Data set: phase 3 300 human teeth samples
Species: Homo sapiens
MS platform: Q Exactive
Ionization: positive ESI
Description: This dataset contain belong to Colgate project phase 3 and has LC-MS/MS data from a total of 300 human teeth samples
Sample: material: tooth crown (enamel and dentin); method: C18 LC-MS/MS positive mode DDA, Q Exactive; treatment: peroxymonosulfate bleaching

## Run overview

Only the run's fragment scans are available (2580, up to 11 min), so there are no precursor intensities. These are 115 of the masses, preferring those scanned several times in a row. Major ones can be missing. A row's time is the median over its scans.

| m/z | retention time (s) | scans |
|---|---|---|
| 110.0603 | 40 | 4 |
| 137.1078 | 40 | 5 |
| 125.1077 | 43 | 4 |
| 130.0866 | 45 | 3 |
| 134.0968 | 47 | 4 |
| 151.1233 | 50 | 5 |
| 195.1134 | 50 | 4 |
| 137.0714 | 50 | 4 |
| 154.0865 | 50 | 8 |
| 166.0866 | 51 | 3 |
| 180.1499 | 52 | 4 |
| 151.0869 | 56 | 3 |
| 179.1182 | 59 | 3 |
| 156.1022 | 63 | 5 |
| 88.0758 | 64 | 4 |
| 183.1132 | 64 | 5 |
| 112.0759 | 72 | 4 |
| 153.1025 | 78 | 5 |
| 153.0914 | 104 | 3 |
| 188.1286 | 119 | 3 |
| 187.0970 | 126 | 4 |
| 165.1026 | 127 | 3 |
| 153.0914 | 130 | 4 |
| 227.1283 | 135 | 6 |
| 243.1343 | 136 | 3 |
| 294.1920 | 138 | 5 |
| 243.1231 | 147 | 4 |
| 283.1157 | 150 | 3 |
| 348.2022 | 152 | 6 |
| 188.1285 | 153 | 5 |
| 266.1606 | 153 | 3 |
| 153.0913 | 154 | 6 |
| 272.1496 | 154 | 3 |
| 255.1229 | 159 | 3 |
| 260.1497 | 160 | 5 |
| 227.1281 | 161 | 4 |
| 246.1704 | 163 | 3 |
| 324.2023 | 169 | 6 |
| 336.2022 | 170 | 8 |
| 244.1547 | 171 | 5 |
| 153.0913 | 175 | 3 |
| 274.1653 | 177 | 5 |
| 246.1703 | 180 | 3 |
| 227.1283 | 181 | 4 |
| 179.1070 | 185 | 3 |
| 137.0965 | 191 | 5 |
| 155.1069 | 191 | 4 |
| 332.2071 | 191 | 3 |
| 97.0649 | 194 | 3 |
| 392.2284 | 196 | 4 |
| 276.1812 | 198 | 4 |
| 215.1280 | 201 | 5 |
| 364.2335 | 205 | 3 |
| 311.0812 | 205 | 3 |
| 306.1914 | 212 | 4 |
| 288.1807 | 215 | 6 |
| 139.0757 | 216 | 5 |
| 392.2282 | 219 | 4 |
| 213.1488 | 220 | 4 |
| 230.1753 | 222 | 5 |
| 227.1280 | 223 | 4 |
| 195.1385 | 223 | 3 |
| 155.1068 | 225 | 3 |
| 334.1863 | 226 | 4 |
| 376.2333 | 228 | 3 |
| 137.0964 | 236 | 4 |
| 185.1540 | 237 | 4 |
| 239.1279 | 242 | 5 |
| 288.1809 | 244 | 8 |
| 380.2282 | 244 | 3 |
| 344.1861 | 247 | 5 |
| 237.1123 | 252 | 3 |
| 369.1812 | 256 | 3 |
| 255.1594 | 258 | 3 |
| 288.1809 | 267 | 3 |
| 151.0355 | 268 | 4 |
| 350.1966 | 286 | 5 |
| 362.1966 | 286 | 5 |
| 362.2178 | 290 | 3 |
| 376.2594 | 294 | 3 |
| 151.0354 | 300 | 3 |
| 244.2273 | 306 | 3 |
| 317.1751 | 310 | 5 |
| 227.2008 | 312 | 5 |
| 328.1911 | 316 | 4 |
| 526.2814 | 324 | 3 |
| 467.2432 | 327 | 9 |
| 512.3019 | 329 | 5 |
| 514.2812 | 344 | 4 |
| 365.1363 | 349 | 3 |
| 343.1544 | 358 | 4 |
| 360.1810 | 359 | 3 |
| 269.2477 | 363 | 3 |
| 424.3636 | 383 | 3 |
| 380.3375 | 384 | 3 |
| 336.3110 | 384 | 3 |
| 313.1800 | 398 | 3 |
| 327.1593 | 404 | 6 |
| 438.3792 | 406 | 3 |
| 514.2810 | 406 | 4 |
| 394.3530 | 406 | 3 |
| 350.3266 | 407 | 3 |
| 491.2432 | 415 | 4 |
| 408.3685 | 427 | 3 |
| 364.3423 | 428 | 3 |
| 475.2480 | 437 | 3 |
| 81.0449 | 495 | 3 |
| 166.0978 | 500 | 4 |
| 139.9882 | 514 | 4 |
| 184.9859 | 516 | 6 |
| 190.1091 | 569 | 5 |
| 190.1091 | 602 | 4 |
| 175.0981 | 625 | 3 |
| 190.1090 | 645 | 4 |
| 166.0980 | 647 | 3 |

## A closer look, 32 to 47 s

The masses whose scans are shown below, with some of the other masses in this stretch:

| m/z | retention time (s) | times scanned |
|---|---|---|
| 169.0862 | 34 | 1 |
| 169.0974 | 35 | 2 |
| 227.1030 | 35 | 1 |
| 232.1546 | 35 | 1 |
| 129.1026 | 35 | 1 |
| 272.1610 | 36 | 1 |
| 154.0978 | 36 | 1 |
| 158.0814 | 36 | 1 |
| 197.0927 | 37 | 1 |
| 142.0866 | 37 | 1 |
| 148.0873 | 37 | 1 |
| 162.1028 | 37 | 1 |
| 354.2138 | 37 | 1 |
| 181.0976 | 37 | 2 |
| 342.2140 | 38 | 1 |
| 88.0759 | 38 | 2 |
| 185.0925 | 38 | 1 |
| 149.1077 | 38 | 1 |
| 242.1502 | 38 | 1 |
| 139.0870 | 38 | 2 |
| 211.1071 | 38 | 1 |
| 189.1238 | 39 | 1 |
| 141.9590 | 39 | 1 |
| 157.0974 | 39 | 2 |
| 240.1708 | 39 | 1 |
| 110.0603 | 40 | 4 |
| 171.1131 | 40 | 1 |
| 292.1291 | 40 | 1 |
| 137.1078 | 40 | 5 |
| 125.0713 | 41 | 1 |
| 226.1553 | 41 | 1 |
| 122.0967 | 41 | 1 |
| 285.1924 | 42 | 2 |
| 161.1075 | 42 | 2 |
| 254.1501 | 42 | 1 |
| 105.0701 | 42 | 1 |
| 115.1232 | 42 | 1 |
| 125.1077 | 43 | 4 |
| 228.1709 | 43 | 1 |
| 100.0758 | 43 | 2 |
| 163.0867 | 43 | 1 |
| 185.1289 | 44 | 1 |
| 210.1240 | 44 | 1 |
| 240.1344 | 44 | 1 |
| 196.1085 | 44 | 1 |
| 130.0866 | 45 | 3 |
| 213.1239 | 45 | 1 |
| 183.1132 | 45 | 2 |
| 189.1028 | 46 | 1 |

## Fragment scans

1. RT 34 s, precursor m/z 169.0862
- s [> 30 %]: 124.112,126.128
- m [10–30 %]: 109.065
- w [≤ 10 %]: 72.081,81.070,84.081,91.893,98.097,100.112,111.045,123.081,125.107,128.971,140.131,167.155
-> Tentative composition C9H13O3+. Some main peaks are unassigned, so the spectrum may be mixed.

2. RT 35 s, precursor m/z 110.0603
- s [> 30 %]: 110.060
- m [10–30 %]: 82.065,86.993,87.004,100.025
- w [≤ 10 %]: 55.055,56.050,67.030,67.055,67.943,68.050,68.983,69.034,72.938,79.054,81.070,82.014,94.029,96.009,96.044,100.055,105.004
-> Ion formula C6H8NO+; adduct and structure open. This scan alone may not settle the call.

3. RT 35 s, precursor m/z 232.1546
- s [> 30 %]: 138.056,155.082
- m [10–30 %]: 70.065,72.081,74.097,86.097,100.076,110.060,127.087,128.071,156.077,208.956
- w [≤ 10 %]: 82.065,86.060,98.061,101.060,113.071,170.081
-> Ion formula C11H22NO4+; adduct and structure open. This scan alone may not settle the call. Some main peaks are unassigned, so the spectrum may be mixed.

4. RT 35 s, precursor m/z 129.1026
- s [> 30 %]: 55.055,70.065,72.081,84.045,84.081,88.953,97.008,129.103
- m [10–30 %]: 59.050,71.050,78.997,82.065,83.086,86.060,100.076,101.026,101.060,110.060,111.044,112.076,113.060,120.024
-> C6H13N2O+; most likely C6H12N2O as [M+H]+. No structure assigned.
Peaks: 129.103 precursor | 112.076 C6H10NO+ | 100.076 C5H10NO+ | 86.060 C4H8NO+ | 84.081 C5H10N+ | 84.045 C4H6NO+ | 82.065 C5H8N+ | 72.081 C4H10N+ | 71.050 C4H7O+ | 70.065 C4H8N+ | 59.050 C3H7O+ | 55.055 C4H7+

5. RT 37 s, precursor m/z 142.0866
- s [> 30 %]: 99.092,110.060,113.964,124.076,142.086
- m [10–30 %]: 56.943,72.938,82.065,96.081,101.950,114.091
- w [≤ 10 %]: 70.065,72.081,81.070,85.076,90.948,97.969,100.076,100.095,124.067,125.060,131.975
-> C7H12NO2+; most likely C7H11NO2 as [M+H]+. No structure assigned. Some main peaks are unassigned, so the spectrum may be mixed.

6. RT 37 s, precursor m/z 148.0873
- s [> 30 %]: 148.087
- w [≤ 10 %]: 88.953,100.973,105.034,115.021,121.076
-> Ion formula C8H10N3+; adduct and structure open. This scan alone may not settle the call.

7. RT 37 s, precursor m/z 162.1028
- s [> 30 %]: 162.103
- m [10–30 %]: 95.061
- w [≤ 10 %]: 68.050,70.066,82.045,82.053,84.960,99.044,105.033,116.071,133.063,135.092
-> C9H12N3+; most likely C9H11N3 as [M+H]+. No structure assigned.
Peaks: 162.103 precursor | 135.092 C8H11N2+ | 133.063 C7H7N3+• | 105.033 C5H3N3+• | 95.061 C5H7N2+ | 70.066 C4H8N+ | 68.050 C4H6N+

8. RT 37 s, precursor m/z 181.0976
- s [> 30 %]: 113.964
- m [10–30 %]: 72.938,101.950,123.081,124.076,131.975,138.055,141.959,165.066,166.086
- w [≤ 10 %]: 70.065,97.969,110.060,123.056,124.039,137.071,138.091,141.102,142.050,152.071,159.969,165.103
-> Ion formula C9H13N2O2+; adduct and structure open. This scan alone may not settle the call. Some main peaks are unassigned, so the spectrum may be mixed.

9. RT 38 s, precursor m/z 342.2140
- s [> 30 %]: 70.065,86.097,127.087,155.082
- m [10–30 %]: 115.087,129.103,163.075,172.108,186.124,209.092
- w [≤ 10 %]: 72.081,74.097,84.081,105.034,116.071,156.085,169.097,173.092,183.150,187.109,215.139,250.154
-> C15H28N5O4+; most likely C15H27N5O4 as [M+H]+. No structure assigned.
Peaks: 215.139 C10H19N2O3+ | 209.092 C10H13N2O3+ | 187.109 C8H15N2O3+ | 186.124 C8H16N3O2+ | 183.150 C10H19N2O+ | 173.092 C7H13N2O3+ | 172.108 C7H14N3O2+ | 169.097 C8H13N2O2+ | 163.075 C10H11O2+ | 155.082 C7H11N2O2+ | 129.103 C6H13N2O+ | 127.087 C6H11N2O+ | 116.071 C5H10NO2+ | 115.087 C5H11N2O+ | 105.034 C7H5O+ | 86.097 C5H12N+ | 84.081 C5H10N+ | 74.097 C4H12N+ | 72.081 C4H10N+ | 70.065 C4H8N+

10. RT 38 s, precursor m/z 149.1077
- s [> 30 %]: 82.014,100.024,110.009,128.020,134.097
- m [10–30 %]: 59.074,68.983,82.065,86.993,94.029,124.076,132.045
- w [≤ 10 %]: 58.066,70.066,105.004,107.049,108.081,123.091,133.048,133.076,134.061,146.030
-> Ion formula C9H13N2+; adduct and structure open. This scan alone may not settle the call. Some main peaks are unassigned, so the spectrum may be mixed.

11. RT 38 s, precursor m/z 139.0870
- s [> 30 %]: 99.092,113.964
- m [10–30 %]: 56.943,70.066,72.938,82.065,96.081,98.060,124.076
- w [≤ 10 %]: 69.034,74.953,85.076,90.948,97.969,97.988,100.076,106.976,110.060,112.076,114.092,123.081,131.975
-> Tentative composition C7H11N2O+.

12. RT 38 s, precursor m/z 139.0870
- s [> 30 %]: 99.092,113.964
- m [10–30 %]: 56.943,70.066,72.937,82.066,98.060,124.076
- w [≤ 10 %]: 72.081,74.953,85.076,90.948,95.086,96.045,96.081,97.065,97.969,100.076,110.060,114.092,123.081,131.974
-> Tentative composition C7H11N2O+. Some main peaks are unassigned, so the spectrum may be mixed.

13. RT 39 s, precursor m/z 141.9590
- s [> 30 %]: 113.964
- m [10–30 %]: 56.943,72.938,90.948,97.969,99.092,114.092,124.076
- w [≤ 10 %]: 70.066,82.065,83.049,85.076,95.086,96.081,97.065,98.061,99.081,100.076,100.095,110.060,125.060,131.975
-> Likely iron adduct ion: FeC3H4NO2+.

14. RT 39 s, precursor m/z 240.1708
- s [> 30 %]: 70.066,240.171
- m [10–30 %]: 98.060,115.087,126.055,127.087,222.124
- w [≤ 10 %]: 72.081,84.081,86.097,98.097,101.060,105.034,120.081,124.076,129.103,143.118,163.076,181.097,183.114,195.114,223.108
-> Tentative composition C12H22N3O2+.
Peaks: 240.171 precursor | 195.114 C10H15N2O2+ | 183.114 C9H15N2O2+ | 181.097 C9H13N2O2+ | 143.118 C7H15N2O+ | 129.103 C6H13N2O+ | 127.087 C6H11N2O+ | 126.055 C6H8NO2+ | 124.076 C7H10NO+ | 120.081 C8H10N+ | 115.087 C5H11N2O+ | 105.034 C7H5O+ | 101.060 C5H9O2+ | 98.097 C6H12N+ | 98.060 C5H8NO+ | 86.097 C5H12N+ | 84.081 C5H10N+ | 72.081 C4H10N+ | 70.066 C4H8N+

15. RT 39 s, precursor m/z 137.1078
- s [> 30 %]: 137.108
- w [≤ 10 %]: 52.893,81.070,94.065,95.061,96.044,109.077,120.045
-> Tentative composition C8H13N2+.
Peaks: 137.108 precursor | 109.077 C6H9N2+ | 95.061 C5H7N2+ | 94.065 C6H8N+ | 81.070 C6H9+

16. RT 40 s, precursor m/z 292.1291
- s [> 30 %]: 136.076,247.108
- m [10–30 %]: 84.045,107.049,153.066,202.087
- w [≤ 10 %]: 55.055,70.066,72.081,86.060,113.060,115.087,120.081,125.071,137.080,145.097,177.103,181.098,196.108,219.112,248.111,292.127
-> Tentative composition C14H18N3O4+. Likely class: Carboxylic acids and derivatives.
Peaks: 292.127 precursor | 247.108 C13H15N2O3+ | 202.087 C12H12NO2+ | 153.066 C7H9N2O2+ | 136.076 C8H10NO+ | 107.049 C7H7O+ | 84.045 C4H6NO+ | 70.066 C4H8N+

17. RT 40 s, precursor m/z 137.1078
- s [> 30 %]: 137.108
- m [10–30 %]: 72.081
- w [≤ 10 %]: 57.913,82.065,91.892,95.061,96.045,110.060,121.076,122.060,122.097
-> Tentative composition C8H13N2+.

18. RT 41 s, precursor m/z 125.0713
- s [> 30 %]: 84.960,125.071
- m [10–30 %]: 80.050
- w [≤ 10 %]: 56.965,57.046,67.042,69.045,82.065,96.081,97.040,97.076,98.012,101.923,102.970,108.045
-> Tentative composition C6H9N2O+.

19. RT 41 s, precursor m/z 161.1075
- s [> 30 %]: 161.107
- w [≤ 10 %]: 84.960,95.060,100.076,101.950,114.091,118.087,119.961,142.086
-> Ion formula C10H13N2+; adduct and structure open. This scan alone may not settle the call.

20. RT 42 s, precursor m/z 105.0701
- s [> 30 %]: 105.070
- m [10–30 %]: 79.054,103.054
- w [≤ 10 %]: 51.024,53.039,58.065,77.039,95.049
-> Ion formula C8H9+; adduct and structure open.

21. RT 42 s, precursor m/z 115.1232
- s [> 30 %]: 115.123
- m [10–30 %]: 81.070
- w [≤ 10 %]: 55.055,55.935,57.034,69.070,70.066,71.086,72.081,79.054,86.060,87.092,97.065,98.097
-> C6H15N2+; most likely C6H14N2 as [M+H]+. No structure assigned.

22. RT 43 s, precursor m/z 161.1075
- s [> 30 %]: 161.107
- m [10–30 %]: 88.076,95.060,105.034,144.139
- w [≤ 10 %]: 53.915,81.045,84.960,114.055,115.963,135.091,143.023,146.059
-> Ion formula C10H13N2+; adduct and structure open. This scan alone may not settle the call.

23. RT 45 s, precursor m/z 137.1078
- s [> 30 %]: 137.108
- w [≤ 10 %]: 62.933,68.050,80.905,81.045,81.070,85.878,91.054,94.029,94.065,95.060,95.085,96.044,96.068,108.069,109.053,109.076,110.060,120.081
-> C8H13N2+; most likely C8H12N2 as [M+H]+. No structure assigned.
Ranked candidates for C8H12N2 [M+H]+: 0.07 2-Methyl-3-propylpyrazine, CCCc1nccnc1C | 0.07 6,7,8,9-tetrahydro-4H-pyrido[1,2-a]pyrimidine, C1=CN=C2CCCCN2C1 | 0.05 2-Methyl-5-propylpyrazine, CCCc1cnc(C)cn1 | 0.81 not listed
Peaks: 137.108 precursor | 120.081 C8H10N+ | 109.076 C6H9N2+ | 108.069 C6H8N2+• | 95.085 C7H11+ | 95.060 C5H7N2+ | 94.065 C6H8N+ | 91.054 C7H7+ | 81.070 C6H9+ | 81.045 C4H5N2+ | 68.050 C4H6N+

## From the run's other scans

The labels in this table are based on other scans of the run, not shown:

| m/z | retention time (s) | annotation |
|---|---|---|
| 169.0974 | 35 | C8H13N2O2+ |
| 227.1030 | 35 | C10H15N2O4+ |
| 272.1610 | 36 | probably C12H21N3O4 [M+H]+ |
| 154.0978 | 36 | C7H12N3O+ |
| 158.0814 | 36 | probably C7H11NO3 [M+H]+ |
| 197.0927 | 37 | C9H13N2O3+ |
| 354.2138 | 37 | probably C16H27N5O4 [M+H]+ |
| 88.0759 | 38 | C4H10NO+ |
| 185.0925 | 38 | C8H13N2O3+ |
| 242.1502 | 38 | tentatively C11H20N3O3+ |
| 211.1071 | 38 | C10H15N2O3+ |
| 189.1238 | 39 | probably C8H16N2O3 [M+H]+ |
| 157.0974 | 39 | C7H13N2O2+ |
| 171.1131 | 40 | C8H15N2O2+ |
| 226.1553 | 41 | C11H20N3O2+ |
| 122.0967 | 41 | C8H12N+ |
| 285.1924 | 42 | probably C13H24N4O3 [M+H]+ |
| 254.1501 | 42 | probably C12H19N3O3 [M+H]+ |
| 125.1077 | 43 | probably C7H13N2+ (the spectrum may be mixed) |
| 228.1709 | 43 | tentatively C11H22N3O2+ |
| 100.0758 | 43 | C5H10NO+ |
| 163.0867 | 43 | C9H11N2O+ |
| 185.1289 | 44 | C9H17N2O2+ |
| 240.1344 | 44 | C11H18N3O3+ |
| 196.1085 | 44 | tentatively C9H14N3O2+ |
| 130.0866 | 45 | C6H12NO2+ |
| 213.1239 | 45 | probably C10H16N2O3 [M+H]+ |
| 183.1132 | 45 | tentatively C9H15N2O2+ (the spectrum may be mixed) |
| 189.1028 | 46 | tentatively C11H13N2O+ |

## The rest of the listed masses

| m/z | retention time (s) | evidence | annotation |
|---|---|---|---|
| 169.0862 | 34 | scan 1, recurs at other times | tentatively C9H13O3+ (the spectrum may be mixed) (perhaps background, or a peak's tail) |
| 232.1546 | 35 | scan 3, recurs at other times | probably C11H22NO4+ (the spectrum may be mixed) (perhaps background, or a peak's tail) |
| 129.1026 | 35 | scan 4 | probably C6H12N2O [M+H]+ |
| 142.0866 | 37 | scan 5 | probably C7H11NO2 [M+H]+ (the spectrum may be mixed) |
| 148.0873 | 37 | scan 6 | probably C8H10N3+ |
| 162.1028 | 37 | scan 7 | probably C9H11N3 [M+H]+ |
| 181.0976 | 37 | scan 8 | probably C9H13N2O2+ (the spectrum may be mixed) |
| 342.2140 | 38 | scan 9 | probably C15H27N5O4 [M+H]+ |
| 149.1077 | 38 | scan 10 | probably C9H13N2+ (the spectrum may be mixed) |
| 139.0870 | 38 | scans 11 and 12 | tentatively C7H11N2O+ |
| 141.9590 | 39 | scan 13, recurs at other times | probably an iron adduct ion (perhaps background, or a peak's tail) |
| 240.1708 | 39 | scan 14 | tentatively C12H22N3O2+ |
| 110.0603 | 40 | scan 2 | probably C6H8NO+ |
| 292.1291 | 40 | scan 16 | tentatively C14H18N3O4+ |
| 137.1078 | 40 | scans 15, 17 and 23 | probably C8H12N2 [M+H]+ |
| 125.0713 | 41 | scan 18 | tentatively C6H9N2O+ |
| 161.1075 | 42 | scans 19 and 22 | probably C10H13N2+ |
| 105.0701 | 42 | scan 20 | probably C8H9+ |
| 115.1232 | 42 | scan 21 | probably C6H14N2 [M+H]+ |
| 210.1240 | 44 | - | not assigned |